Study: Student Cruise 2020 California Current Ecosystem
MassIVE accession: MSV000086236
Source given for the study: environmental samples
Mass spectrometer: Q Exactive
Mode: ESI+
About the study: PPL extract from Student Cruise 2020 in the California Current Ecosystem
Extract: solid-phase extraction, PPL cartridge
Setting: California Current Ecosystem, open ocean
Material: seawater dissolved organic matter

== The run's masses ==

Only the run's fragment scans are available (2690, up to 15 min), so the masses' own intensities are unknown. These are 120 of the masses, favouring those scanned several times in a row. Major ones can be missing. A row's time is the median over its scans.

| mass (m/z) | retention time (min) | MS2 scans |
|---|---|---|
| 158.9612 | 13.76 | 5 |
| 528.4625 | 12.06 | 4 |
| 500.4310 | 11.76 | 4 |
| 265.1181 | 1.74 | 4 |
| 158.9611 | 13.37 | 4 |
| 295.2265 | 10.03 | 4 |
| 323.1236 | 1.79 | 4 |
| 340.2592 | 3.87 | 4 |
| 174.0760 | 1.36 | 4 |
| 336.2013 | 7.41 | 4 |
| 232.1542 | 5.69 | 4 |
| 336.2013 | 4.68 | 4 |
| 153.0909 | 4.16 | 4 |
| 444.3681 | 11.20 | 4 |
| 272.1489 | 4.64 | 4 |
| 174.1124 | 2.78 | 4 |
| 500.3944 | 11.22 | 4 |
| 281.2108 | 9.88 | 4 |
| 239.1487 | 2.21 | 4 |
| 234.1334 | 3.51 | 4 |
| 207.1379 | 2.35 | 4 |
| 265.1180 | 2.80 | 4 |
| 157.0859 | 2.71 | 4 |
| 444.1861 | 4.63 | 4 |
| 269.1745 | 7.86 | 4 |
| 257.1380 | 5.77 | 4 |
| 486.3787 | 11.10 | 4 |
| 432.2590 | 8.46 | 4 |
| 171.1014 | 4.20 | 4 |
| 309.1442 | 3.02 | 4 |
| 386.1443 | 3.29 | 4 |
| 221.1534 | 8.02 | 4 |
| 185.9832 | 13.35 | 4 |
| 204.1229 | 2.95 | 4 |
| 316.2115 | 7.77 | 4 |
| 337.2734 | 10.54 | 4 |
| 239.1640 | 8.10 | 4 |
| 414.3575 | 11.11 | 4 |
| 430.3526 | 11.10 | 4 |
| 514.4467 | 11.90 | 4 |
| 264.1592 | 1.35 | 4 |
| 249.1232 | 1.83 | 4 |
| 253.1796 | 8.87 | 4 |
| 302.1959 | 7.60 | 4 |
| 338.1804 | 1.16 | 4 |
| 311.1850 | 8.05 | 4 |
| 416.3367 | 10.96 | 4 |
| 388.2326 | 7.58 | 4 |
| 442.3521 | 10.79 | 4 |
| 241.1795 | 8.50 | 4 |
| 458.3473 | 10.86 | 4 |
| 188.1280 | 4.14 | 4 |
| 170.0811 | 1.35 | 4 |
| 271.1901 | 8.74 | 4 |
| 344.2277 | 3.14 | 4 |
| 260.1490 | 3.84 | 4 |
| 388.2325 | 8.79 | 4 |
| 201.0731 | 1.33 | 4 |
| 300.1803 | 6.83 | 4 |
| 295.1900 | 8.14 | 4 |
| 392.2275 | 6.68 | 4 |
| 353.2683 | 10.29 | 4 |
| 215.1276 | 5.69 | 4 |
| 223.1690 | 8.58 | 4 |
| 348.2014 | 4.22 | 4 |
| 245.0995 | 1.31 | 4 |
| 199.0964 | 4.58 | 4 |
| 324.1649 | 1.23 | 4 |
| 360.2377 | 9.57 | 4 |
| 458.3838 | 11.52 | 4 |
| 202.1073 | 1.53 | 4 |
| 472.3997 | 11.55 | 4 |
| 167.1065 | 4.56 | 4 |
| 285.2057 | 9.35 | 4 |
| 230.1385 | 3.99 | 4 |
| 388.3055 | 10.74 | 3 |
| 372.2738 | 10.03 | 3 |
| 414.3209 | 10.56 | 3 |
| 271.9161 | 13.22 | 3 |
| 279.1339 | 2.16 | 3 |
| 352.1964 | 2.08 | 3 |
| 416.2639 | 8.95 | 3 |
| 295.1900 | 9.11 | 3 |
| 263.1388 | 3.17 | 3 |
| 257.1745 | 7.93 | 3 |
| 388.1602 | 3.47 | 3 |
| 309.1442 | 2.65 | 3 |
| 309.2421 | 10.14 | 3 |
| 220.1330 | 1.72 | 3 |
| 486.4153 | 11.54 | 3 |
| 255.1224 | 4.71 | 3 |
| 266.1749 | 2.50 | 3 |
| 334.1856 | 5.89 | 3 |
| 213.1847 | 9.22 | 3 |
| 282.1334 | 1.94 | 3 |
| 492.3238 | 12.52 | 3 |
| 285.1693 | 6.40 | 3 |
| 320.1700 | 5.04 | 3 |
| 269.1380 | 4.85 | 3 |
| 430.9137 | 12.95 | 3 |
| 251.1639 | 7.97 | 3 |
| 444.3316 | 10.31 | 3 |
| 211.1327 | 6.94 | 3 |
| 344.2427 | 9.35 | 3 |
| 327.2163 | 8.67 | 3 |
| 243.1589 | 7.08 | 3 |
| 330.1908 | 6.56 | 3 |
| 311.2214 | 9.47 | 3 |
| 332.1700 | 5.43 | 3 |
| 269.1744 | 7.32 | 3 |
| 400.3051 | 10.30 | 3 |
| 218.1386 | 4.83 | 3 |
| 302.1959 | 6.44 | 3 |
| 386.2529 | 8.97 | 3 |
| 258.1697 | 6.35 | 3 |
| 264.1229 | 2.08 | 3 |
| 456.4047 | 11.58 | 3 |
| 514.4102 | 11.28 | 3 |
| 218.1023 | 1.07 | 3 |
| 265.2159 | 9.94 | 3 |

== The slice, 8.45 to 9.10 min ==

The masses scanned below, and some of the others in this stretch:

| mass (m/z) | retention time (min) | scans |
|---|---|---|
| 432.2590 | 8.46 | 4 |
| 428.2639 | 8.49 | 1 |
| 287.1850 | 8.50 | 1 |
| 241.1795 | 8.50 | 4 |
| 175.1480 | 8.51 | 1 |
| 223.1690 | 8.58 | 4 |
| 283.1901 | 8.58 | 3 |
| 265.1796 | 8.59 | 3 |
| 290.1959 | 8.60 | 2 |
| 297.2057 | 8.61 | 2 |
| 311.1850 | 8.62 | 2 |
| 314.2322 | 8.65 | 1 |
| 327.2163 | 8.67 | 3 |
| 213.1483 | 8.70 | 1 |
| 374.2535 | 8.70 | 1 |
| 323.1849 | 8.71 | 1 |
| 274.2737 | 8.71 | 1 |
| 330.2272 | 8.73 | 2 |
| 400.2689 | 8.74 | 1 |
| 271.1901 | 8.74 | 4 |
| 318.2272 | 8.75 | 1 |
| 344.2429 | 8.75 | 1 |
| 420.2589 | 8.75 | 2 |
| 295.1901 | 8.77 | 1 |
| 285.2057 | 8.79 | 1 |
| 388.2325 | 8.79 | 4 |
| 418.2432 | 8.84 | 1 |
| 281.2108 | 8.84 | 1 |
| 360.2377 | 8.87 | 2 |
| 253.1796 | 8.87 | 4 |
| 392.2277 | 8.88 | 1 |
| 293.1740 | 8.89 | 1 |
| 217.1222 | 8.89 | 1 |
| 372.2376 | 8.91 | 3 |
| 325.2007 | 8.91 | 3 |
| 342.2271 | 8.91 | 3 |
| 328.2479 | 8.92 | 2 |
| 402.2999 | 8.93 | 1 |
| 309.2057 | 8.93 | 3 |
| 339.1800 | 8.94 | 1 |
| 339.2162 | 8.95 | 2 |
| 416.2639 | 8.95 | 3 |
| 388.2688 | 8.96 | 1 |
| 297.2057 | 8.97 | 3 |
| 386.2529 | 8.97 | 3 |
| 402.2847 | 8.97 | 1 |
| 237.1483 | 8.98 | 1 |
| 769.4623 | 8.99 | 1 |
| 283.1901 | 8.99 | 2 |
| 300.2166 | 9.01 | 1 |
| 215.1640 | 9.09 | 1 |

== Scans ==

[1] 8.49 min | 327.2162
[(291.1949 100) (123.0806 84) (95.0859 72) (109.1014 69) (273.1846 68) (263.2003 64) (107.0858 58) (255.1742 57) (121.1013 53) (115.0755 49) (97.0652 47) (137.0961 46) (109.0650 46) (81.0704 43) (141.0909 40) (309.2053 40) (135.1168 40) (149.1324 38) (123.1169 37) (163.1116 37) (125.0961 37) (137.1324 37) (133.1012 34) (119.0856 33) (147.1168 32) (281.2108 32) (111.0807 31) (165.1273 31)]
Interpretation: The ion is C18H31O5+.
Peaks:
  309.2053 C18H29O4+ (loss of H2O)
  291.1949 C18H27O3+ (loss of 2 H2O)
  281.2108 C17H29O3+ (loss of CH2O2)
  273.1846 C18H25O2+ (loss of 3 H2O)
  263.2003 C17H27O2+ (loss of CH2O2 + H2O)
  255.1742 C18H23O+
  165.1273 C11H17O+
  163.1116 C11H15O+
  149.1324 C11H17+
  147.1168 C11H15+
  141.0909 C8H13O2+
  137.1324 C10H17+
  119.0856 C9H11+
  115.0755 C6H11O2+
  111.0807 C7H11O+
  109.1014 C8H13+
  109.0650 C7H9O+
  107.0858 C8H11+
  97.0652 C6H9O+
  95.0859 C7H11+
  81.0704 C6H9+

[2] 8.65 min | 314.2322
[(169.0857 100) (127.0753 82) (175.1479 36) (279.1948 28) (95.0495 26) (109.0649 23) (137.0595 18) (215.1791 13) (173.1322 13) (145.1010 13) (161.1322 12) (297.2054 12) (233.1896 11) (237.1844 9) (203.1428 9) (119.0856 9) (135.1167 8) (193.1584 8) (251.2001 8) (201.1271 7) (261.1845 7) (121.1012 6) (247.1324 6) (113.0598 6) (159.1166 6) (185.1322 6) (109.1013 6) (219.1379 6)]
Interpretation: The ion is C17H32NO4+.
Peaks:
  297.2054 C17H29O4+ (loss of NH3)
  279.1948 C17H27O3+ (loss of H2O + NH3)
  261.1845 C17H25O2+ (loss of 2 H2O + NH3)
  251.2001 C16H27O2+ (loss of CH5NO2)
  237.1844 C15H25O2+ (loss of C2H7NO2)
  233.1896 C16H25O+
  219.1379 C14H19O2+
  215.1791 C16H23+
  203.1428 C14H19O+
  201.1271 C14H17O+
  193.1584 C13H21O+
  185.1322 C14H17+
  169.0857 C9H13O3+
  161.1322 C12H17+
  159.1166 C12H15+
  145.1010 C11H13+
  137.0595 C8H9O2+
  127.0753 C7H11O2+
  119.0856 C9H11+
  113.0598 C6H9O2+
  109.1013 C8H13+
  109.0649 C7H9O+
  95.0495 C6H7O+

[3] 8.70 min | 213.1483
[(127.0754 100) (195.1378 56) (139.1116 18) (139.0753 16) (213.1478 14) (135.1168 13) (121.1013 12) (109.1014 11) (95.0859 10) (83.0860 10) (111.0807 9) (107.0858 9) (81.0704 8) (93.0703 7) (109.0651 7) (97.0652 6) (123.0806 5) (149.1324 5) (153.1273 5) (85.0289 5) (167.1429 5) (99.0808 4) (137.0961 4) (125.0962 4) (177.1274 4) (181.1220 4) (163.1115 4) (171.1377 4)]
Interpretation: The ion is C12H21O3+.
Peaks:
  213.1478 C12H21O3+ (precursor)
  195.1378 C12H19O2+ (loss of H2O)
  167.1429 C11H19O+ (loss of CH2O2)
  153.1273 C10H17O+ (loss of C2H4O2)
  149.1324 C11H17+ (loss of CH2O2 + H2O)
  139.1116 C9H15O+ (loss of C3H6O2)
  139.0753 C8H11O2+ (loss of C4H10O)
  127.0754 C7H11O2+ (loss of C5H10O)
  111.0807 C7H11O+
  109.1014 C8H13+
  109.0651 C7H9O+
  107.0858 C8H11+
  99.0808 C6H11O+
  97.0652 C6H9O+
  95.0859 C7H11+
  93.0703 C7H9+
  85.0289 C4H5O2+
  83.0860 C6H11+
  81.0704 C6H9+

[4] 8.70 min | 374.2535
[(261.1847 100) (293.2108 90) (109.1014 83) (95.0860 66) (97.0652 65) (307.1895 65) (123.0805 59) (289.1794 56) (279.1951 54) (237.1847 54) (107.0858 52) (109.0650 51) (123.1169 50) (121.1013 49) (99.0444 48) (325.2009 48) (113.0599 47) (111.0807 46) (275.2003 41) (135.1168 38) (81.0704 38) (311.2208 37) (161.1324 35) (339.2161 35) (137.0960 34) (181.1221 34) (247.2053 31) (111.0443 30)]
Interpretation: C19H36NO6+; most likely C19H32O6 as [M+NH4]+. No structure assigned.
Peaks:
  339.2161 C19H31O5+ (loss of H2O + NH3)
  325.2009 C18H29O5+
  293.2108 C18H29O3+
  289.1794 C18H25O3+
  279.1951 C17H27O3+
  275.2003 C18H27O2+
  261.1847 C17H25O2+
  247.2053 C17H27O+
  237.1847 C15H25O2+
  181.1221 C11H17O2+
  161.1324 C12H17+
  113.0599 C6H9O2+
  111.0807 C7H11O+
  111.0443 C6H7O2+
  109.1014 C8H13+
  109.0650 C7H9O+
  107.0858 C8H11+
  99.0444 C5H7O2+
  97.0652 C6H9O+
  95.0860 C7H11+
  81.0704 C6H9+

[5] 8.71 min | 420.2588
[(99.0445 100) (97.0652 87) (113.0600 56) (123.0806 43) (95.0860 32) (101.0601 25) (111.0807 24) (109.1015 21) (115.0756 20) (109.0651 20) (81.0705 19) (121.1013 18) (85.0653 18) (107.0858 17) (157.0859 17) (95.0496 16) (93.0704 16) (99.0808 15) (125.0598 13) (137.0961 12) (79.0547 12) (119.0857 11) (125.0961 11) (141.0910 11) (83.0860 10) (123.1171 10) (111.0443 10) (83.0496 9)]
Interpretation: C20H38NO8+; most likely C20H34O8 as [M+NH4]+. No structure assigned.
Peaks:
  157.0859 C8H13O3+
  141.0910 C8H13O2+
  125.0598 C7H9O2+
  119.0857 C9H11+
  115.0756 C6H11O2+
  113.0600 C6H9O2+
  111.0807 C7H11O+
  111.0443 C6H7O2+
  109.1015 C8H13+
  109.0651 C7H9O+
  107.0858 C8H11+
  101.0601 C5H9O2+
  99.0808 C6H11O+
  99.0445 C5H7O2+
  97.0652 C6H9O+
  95.0860 C7H11+
  95.0496 C6H7O+
  93.0704 C7H9+
  85.0653 C5H9O+
  83.0860 C6H11+
  83.0496 C5H7O+
  81.0705 C6H9+
  79.0547 C6H7+

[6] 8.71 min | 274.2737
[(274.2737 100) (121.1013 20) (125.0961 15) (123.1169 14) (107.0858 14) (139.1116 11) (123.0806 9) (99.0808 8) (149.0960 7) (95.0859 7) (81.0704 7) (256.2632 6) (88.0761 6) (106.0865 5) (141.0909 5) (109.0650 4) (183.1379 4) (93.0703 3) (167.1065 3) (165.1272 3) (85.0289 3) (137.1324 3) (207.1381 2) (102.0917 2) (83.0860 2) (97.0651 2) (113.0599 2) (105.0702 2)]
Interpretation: The ion is C16H36NO2+.
Peaks:
  274.2737 C16H36NO2+ (precursor)
  256.2632 C16H34NO+ (loss of H2O)
  139.1116 C9H15O+
  137.1324 C10H17+
  107.0858 C8H11+
  99.0808 C6H11O+
  97.0651 C6H9O+
  95.0859 C7H11+
  93.0703 C7H9+
  83.0860 C6H11+
  81.0704 C6H9+

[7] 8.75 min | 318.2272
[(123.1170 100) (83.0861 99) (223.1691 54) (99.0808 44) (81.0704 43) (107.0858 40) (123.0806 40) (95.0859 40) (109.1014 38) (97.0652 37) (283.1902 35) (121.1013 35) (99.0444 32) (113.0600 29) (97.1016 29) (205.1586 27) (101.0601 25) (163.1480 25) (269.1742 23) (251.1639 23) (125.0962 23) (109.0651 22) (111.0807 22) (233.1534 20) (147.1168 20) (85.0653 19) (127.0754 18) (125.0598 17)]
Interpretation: C16H32NO5+; most likely C16H28O5 as [M+NH4]+. No structure assigned.
Peaks:
  283.1902 C16H27O4+ (loss of H2O + NH3)
  269.1742 C15H25O4+
  251.1639 C15H23O3+
  233.1534 C15H21O2+
  223.1691 C14H23O2+
  205.1586 C14H21O+
  163.1480 C12H19+
  147.1168 C11H15+
  127.0754 C7H11O2+
  125.0598 C7H9O2+
  113.0600 C6H9O2+
  111.0807 C7H11O+
  109.1014 C8H13+
  109.0651 C7H9O+
  107.0858 C8H11+
  101.0601 C5H9O2+
  99.0808 C6H11O+
  99.0444 C5H7O2+
  97.1016 C7H13+
  97.0652 C6H9O+
  95.0859 C7H11+
  85.0653 C5H9O+
  83.0861 C6H11+
  81.0704 C6H9+

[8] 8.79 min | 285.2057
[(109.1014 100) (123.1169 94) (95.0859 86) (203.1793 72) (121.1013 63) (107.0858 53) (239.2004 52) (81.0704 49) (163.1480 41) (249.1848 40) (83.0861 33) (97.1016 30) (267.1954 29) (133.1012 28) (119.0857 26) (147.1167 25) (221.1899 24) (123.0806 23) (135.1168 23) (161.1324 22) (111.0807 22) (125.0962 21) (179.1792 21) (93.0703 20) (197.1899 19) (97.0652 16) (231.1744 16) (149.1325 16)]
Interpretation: The ion is C16H29O4+.
Peaks:
  267.1954 C16H27O3+ (loss of H2O)
  249.1848 C16H25O2+ (loss of 2 H2O)
  239.2004 C15H27O2+ (loss of CH2O2)
  231.1744 C16H23O+ (loss of 3 H2O)
  221.1899 C15H25O+ (loss of CH2O2 + H2O)
  203.1793 C15H23+
  197.1899 C13H25O+ (loss of C3H4O3)
  179.1792 C13H23+
  163.1480 C12H19+
  149.1325 C11H17+
  147.1167 C11H15+
  119.0857 C9H11+
  111.0807 C7H11O+
  109.1014 C8H13+
  107.0858 C8H11+
  97.1016 C7H13+
  97.0652 C6H9O+
  95.0859 C7H11+
  93.0703 C7H9+
  83.0861 C6H11+
  81.0704 C6H9+

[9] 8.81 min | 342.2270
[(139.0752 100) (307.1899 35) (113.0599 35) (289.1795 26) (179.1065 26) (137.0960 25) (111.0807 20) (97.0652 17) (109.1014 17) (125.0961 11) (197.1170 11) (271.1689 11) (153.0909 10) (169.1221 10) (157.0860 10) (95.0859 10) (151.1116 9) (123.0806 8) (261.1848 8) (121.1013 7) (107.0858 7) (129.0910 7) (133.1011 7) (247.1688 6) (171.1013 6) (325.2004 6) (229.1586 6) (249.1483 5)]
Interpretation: The ion is C18H32NO5+.
Peaks:
  325.2004 C18H29O5+ (loss of NH3)
  307.1899 C18H27O4+ (loss of H2O + NH3)
  289.1795 C18H25O3+ (loss of 2 H2O + NH3)
  271.1689 C18H23O2+
  261.1848 C17H25O2+
  249.1483 C15H21O3+
  247.1688 C16H23O2+
  229.1586 C16H21O+
  197.1170 C11H17O3+
  179.1065 C11H15O2+
  171.1013 C9H15O3+
  169.1221 C10H17O2+
  157.0860 C8H13O3+
  153.0909 C9H13O2+
  151.1116 C10H15O+
  139.0752 C8H11O2+
  129.0910 C7H13O2+
  113.0599 C6H9O2+
  111.0807 C7H11O+
  109.1014 C8H13+
  107.0858 C8H11+
  97.0652 C6H9O+
  95.0859 C7H11+

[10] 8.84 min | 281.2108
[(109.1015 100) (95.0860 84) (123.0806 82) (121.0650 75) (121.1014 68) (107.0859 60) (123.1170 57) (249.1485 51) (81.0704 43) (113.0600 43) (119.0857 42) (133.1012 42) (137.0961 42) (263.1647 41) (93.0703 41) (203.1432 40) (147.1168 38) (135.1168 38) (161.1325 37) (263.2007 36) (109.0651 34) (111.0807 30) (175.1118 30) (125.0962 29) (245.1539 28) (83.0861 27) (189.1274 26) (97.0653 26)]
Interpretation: The ion is C17H29O3+.
Peaks:
  263.2007 C17H27O2+ (loss of H2O)
  203.1432 C14H19O+
  161.1325 C12H17+
  147.1168 C11H15+
  121.0650 C8H9O+
  119.0857 C9H11+
  113.0600 C6H9O2+
  111.0807 C7H11O+
  109.1015 C8H13+
  109.0651 C7H9O+
  107.0859 C8H11+
  97.0653 C6H9O+
  95.0860 C7H11+
  93.0703 C7H9+
  83.0861 C6H11+
  81.0704 C6H9+

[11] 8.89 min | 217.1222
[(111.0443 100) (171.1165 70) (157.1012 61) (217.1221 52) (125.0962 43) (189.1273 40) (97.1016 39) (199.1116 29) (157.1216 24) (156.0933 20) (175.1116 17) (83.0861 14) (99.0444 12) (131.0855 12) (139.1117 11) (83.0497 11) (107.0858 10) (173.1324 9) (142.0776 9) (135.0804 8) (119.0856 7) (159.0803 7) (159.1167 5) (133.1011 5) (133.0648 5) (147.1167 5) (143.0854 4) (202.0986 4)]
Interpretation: The ion is C14H17O2+.
Peaks:
  217.1221 C14H17O2+ (precursor)
  199.1116 C14H15O+ (loss of H2O)
  189.1273 C13H17O+ (loss of CO)
  175.1116 C12H15O+ (loss of C2H2O)
  173.1324 C13H17+ (loss of CO2)
  171.1165 C13H15+ (loss of CH2O2)
  159.1167 C12H15+ (loss of C2H2O2)
  159.0803 C11H11O+ (loss of C3H6O)
  157.1012 C12H13+ (loss of C2H4O2)
  156.0933 C12H12+•
  147.1167 C11H15+ (loss of C3H2O2)
  143.0854 C11H11+ (loss of C3H6O2)
  135.0804 C9H11O+ (loss of C5H6O)
  133.0648 C9H9O+ (loss of C5H8O)
  131.0855 C10H11+ (loss of C4H6O2)
  119.0856 C9H11+ (loss of C5H6O2)
  111.0443 C6H7O2+
  107.0858 C8H11+
  99.0444 C5H7O2+
  97.1016 C7H13+
  83.0861 C6H11+
  83.0497 C5H7O+

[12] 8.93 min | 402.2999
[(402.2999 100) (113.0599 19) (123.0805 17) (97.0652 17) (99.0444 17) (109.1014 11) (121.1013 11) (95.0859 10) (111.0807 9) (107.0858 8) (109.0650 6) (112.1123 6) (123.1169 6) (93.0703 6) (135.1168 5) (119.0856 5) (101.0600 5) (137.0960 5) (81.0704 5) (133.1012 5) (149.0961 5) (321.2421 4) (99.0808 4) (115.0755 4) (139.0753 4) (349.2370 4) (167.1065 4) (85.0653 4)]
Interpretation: Ion formula probably C25H40NO3+.
Peaks:
  402.2999 C25H40NO3+ (precursor)
  321.2421 C20H33O3+ (loss of C5H7N)
  167.1065 C10H15O2+
  149.0961 C10H13O+
  139.0753 C8H11O2+
  119.0856 C9H11+
  115.0755 C6H11O2+
  113.0599 C6H9O2+
  112.1123 C7H14N+
  111.0807 C7H11O+
  109.1014 C8H13+
  109.0650 C7H9O+
  107.0858 C8H11+
  101.0600 C5H9O2+
  99.0808 C6H11O+
  99.0444 C5H7O2+
  97.0652 C6H9O+
  95.0859 C7H11+
  93.0703 C7H9+
  85.0653 C5H9O+
  81.0704 C6H9+

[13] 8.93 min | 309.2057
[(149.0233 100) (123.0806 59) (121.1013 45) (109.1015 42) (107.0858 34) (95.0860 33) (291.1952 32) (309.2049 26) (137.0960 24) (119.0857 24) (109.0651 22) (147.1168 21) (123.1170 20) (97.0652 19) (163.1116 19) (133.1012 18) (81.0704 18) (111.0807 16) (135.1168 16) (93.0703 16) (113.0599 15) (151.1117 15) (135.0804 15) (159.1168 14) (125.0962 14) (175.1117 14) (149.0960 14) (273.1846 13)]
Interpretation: The ion is C18H29O4+.
Peaks:
  309.2049 C18H29O4+ (precursor)
  291.1952 C18H27O3+ (loss of H2O)
  273.1846 C18H25O2+ (loss of 2 H2O)
  175.1117 C12H15O+
  163.1116 C11H15O+
  159.1168 C12H15+
  151.1117 C10H15O+
  149.0960 C10H13O+
  149.0233 C8H5O3+
  147.1168 C11H15+
  135.0804 C9H11O+
  119.0857 C9H11+
  113.0599 C6H9O2+
  111.0807 C7H11O+
  109.1015 C8H13+
  109.0651 C7H9O+
  107.0858 C8H11+
  97.0652 C6H9O+
  95.0860 C7H11+
  93.0703 C7H9+
  81.0704 C6H9+

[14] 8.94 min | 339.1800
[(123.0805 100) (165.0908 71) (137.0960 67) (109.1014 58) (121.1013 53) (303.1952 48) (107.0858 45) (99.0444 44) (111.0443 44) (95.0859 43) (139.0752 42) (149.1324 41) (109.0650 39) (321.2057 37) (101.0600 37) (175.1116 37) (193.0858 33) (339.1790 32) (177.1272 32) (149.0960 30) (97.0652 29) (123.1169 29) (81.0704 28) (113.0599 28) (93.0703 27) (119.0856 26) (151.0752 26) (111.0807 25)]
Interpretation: The ion is C18H27O6+. This ion alone may not settle the call.
Peaks:
  339.1790 C18H27O6+ (precursor)
  193.0858 C11H13O3+
  177.1272 C12H17O+
  175.1116 C12H15O+
  165.0908 C10H13O2+
  151.0752 C9H11O2+
  149.1324 C11H17+
  149.0960 C10H13O+
  139.0752 C8H11O2+
  119.0856 C9H11+
  113.0599 C6H9O2+
  111.0807 C7H11O+
  111.0443 C6H7O2+
  109.1014 C8H13+
  109.0650 C7H9O+
  107.0858 C8H11+
  101.0600 C5H9O2+
  99.0444 C5H7O2+
  97.0652 C6H9O+
  95.0859 C7H11+
  93.0703 C7H9+
  81.0704 C6H9+

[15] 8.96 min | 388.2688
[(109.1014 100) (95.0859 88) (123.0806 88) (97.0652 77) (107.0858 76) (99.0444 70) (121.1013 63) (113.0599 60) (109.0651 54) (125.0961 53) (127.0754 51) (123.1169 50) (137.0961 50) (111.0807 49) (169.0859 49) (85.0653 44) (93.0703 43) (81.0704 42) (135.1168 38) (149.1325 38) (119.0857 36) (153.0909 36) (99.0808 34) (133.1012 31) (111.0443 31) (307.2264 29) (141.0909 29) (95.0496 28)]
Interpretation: The ion is C20H38NO6+.
Peaks:
  307.2264 C19H31O3+
  169.0859 C9H13O3+
  153.0909 C9H13O2+
  149.1325 C11H17+
  141.0909 C8H13O2+
  127.0754 C7H11O2+
  119.0857 C9H11+
  113.0599 C6H9O2+
  111.0807 C7H11O+
  111.0443 C6H7O2+
  109.1014 C8H13+
  109.0651 C7H9O+
  107.0858 C8H11+
  99.0808 C6H11O+
  99.0444 C5H7O2+
  97.0652 C6H9O+
  95.0859 C7H11+
  95.0496 C6H7O+
  93.0703 C7H9+
  85.0653 C5H9O+
  81.0704 C6H9+

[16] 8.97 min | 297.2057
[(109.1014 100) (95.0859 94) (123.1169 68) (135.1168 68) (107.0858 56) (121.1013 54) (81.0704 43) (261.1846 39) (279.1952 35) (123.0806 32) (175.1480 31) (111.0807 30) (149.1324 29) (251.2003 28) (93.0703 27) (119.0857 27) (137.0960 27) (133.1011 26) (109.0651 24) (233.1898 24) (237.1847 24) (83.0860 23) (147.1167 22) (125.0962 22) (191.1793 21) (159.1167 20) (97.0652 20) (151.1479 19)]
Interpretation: The ion is C17H29O4+.
Peaks:
  279.1952 C17H27O3+ (loss of H2O)
  261.1846 C17H25O2+ (loss of 2 H2O)
  251.2003 C16H27O2+ (loss of CH2O2)
  237.1847 C15H25O2+ (loss of C2H4O2)
  233.1898 C16H25O+ (loss of CH2O2 + H2O)
  191.1793 C14H23+
  175.1480 C13H19+
  159.1167 C12H15+
  151.1479 C11H19+
  149.1324 C11H17+
  147.1167 C11H15+
  119.0857 C9H11+
  111.0807 C7H11O+
  109.1014 C8H13+
  109.0651 C7H9O+
  107.0858 C8H11+
  97.0652 C6H9O+
  95.0859 C7H11+
  93.0703 C7H9+
  83.0860 C6H11+
  81.0704 C6H9+

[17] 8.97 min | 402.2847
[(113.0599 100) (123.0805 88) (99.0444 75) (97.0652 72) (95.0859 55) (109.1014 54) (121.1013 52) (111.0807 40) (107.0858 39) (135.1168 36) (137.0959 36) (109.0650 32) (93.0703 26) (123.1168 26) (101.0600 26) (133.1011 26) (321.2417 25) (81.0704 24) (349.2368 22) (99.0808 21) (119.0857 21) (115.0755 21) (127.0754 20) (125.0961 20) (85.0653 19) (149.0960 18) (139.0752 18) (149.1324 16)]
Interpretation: C21H40NO6+; most likely C21H36O6 as [M+NH4]+. No structure assigned.
Peaks:
  349.2368 C21H33O4+ (loss of 2 H2O + NH3)
  321.2417 C20H33O3+
  149.1324 C11H17+
  149.0960 C10H13O+
  139.0752 C8H11O2+
  127.0754 C7H11O2+
  119.0857 C9H11+
  115.0755 C6H11O2+
  113.0599 C6H9O2+
  111.0807 C7H11O+
  109.1014 C8H13+
  109.0650 C7H9O+
  107.0858 C8H11+
  101.0600 C5H9O2+
  99.0808 C6H11O+
  99.0444 C5H7O2+
  97.0652 C6H9O+
  95.0859 C7H11+
  93.0703 C7H9+
  85.0653 C5H9O+
  81.0704 C6H9+

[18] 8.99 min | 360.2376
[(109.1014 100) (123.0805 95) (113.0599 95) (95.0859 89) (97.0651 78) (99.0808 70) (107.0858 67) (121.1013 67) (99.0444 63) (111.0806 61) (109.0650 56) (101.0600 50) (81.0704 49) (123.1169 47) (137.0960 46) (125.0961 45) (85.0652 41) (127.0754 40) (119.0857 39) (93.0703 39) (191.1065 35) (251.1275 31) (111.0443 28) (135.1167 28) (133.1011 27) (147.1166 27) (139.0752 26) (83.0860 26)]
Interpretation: C18H34NO6+; most likely C18H30O6 as [M+NH4]+. No structure assigned.
Peaks:
  191.1065 C12H15O2+
  147.1166 C11H15+
  139.0752 C8H11O2+
  127.0754 C7H11O2+
  119.0857 C9H11+
  113.0599 C6H9O2+
  111.0806 C7H11O+
  111.0443 C6H7O2+
  109.1014 C8H13+
  109.0650 C7H9O+
  107.0858 C8H11+
  101.0600 C5H9O2+
  99.0808 C6H11O+
  99.0444 C5H7O2+
  97.0651 C6H9O+
  95.0859 C7H11+
  93.0703 C7H9+
  85.0652 C5H9O+
  83.0860 C6H11+
  81.0704 C6H9+

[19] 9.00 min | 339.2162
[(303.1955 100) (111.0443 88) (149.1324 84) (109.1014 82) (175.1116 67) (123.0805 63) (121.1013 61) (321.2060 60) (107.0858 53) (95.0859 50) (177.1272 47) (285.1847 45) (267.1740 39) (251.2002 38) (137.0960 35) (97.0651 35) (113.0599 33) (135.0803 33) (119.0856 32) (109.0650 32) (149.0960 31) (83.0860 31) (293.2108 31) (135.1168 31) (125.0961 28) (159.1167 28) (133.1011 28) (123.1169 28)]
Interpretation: The ion is C19H31O5+.
Peaks:
  321.2060 C19H29O4+ (loss of H2O)
  303.1955 C19H27O3+ (loss of 2 H2O)
  293.2108 C18H29O3+ (loss of CH2O2)
  285.1847 C19H25O2+ (loss of 3 H2O)
  267.1740 C19H23O+
  251.2002 C16H27O2+ (loss of C3H4O3)
  177.1272 C12H17O+
  175.1116 C12H15O+
  159.1167 C12H15+
  149.1324 C11H17+
  149.0960 C10H13O+
  135.0803 C9H11O+
  119.0856 C9H11+
  113.0599 C6H9O2+
  111.0443 C6H7O2+
  109.1014 C8H13+
  109.0650 C7H9O+
  107.0858 C8H11+
  97.0651 C6H9O+
  95.0859 C7H11+
  83.0860 C6H11+

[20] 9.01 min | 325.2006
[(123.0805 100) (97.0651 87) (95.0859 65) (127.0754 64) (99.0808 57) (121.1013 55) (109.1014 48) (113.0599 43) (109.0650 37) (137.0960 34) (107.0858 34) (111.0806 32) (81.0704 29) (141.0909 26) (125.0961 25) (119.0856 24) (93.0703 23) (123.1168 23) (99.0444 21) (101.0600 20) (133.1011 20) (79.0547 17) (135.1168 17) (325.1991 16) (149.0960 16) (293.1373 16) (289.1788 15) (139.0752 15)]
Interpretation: Ion formula probably C18H29O5+.
Peaks:
  325.1991 C18H29O5+ (precursor)
  149.0960 C10H13O+
  141.0909 C8H13O2+
  139.0752 C8H11O2+
  127.0754 C7H11O2+
  119.0856 C9H11+
  113.0599 C6H9O2+
  111.0806 C7H11O+
  109.1014 C8H13+
  109.0650 C7H9O+
  107.0858 C8H11+
  101.0600 C5H9O2+
  99.0808 C6H11O+
  99.0444 C5H7O2+
  97.0651 C6H9O+
  95.0859 C7H11+
  93.0703 C7H9+
  81.0704 C6H9+
  79.0547 C6H7+

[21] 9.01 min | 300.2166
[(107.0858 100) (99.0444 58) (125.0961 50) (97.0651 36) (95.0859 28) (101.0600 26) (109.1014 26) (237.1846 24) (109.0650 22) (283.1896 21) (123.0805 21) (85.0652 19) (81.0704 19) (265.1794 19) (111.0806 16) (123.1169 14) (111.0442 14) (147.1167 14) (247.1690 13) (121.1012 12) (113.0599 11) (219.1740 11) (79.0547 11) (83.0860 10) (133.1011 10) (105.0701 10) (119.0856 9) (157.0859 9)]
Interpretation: The ion is C16H30NO4+.
Peaks:
  283.1896 C16H27O4+ (loss of NH3)
  265.1794 C16H25O3+ (loss of H2O + NH3)
  247.1690 C16H23O2+ (loss of 2 H2O + NH3)
  237.1846 C15H25O2+ (loss of CH5NO2)
  219.1740 C15H23O+
  157.0859 C8H13O3+
  147.1167 C11H15+
  119.0856 C9H11+
  113.0599 C6H9O2+
  111.0806 C7H11O+
  111.0442 C6H7O2+
  109.1014 C8H13+
  109.0650 C7H9O+
  107.0858 C8H11+
  105.0701 C8H9+
  101.0600 C5H9O2+
  99.0444 C5H7O2+
  97.0651 C6H9O+
  95.0859 C7H11+
  85.0652 C5H9O+
  83.0860 C6H11+
  81.0704 C6H9+
  79.0547 C6H7+

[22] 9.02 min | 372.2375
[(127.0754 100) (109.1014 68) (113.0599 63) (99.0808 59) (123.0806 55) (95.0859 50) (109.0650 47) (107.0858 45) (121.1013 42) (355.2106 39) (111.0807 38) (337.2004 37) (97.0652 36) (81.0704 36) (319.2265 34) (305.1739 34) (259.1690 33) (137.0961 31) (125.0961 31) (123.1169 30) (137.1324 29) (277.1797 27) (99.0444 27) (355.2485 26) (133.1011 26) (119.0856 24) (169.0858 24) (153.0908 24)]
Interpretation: C19H34NO6+; most likely C19H30O6 as [M+NH4]+. No structure assigned.
Peaks:
  337.2004 C19H29O5+ (loss of H2O + NH3)
  277.1797 C17H25O3+
  259.1690 C17H23O2+
  169.0858 C9H13O3+
  153.0908 C9H13O2+
  137.1324 C10H17+
  127.0754 C7H11O2+
  119.0856 C9H11+
  113.0599 C6H9O2+
  111.0807 C7H11O+
  109.1014 C8H13+
  109.0650 C7H9O+
  107.0858 C8H11+
  99.0808 C6H11O+
  99.0444 C5H7O2+
  97.0652 C6H9O+
  95.0859 C7H11+
  81.0704 C6H9+

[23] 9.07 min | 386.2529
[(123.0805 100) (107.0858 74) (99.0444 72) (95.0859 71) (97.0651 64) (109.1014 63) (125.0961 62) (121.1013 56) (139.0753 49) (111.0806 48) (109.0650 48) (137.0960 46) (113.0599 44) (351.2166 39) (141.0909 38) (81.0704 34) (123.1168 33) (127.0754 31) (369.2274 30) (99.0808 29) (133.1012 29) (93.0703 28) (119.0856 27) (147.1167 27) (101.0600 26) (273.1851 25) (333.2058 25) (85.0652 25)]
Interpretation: Ion formula probably C20H36NO6+.
Peaks:
  369.2274 C20H33O6+ (loss of NH3)
  351.2166 C20H31O5+ (loss of H2O + NH3)
  333.2058 C20H29O4+ (loss of 2 H2O + NH3)
  273.1851 C18H25O2+
  147.1167 C11H15+
  141.0909 C8H13O2+
  139.0753 C8H11O2+
  127.0754 C7H11O2+
  119.0856 C9H11+
  113.0599 C6H9O2+
  111.0806 C7H11O+
  109.1014 C8H13+
  109.0650 C7H9O+
  107.0858 C8H11+
  101.0600 C5H9O2+
  99.0808 C6H11O+
  99.0444 C5H7O2+
  97.0651 C6H9O+
  95.0859 C7H11+
  93.0703 C7H9+
  85.0652 C5H9O+
  81.0704 C6H9+

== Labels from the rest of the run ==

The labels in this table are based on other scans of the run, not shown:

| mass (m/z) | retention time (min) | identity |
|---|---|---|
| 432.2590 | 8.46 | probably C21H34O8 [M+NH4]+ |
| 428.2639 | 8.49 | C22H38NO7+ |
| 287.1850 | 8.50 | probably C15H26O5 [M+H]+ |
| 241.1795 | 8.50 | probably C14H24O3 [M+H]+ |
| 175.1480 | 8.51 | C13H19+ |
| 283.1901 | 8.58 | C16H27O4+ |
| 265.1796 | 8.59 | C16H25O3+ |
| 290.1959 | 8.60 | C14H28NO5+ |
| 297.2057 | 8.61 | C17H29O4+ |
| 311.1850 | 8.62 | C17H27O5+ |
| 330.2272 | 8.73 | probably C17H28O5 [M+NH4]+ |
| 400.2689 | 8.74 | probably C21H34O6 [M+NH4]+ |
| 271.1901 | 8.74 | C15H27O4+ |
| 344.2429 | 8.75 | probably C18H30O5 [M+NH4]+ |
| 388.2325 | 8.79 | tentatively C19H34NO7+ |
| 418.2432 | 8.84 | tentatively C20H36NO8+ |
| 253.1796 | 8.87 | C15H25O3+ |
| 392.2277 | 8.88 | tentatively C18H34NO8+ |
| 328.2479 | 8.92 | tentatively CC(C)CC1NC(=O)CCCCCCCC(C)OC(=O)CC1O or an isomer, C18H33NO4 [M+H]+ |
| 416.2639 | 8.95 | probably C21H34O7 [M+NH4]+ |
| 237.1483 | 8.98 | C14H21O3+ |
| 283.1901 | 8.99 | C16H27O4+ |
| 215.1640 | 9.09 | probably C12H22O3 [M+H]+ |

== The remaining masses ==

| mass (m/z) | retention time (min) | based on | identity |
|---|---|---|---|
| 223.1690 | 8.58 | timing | probably [M+H-H2O]+ of the molecule that gives 241.1795 (C14H24O3) |
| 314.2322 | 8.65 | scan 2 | C17H32NO4+ |
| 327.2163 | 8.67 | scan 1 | C18H31O5+ |
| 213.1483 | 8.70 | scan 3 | C12H21O3+ |
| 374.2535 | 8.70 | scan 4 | probably C19H32O6 [M+NH4]+ |
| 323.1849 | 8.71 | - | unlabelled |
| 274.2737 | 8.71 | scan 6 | C16H36NO2+ |
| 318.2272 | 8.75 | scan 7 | probably C16H28O5 [M+NH4]+ |
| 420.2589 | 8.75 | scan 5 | probably C20H34O8 [M+NH4]+ |
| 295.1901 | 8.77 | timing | probably [M+H-H2O]+ of the molecule that gives 330.2272 (C17H28O5) |
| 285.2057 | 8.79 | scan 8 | C16H29O4+ |
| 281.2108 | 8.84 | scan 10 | C17H29O3+ |
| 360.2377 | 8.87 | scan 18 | probably C18H30O6 [M+NH4]+ |
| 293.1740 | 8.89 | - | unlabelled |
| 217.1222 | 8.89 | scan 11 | C14H17O2+ |
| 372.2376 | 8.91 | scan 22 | probably C19H30O6 [M+NH4]+ |
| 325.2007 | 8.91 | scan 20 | tentatively C18H29O5+ |
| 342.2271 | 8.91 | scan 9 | C18H32NO5+ |
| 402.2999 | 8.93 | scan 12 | tentatively C25H40NO3+ |
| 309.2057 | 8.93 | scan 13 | C18H29O4+ |
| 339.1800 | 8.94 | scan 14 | probably C18H27O6+ |
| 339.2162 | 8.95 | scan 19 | C19H31O5+ |
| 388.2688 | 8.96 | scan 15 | C20H38NO6+ |
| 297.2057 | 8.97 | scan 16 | C17H29O4+ |
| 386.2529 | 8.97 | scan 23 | tentatively C20H36NO6+ |
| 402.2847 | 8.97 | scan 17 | probably C21H36O6 [M+NH4]+ |
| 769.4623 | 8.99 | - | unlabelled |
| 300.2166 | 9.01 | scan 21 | C16H30NO4+ |

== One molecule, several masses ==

- At 8.50 min, 2 masses probably come from one molecule, C14H24O3: 241.1795 [M+H]+ and 223.1690 [M+H-H2O]+.
- At 8.73 min, 2 masses probably come from one molecule, C17H28O5: 330.2272 [M+NH4]+ and 295.1901 [M+H-H2O]+.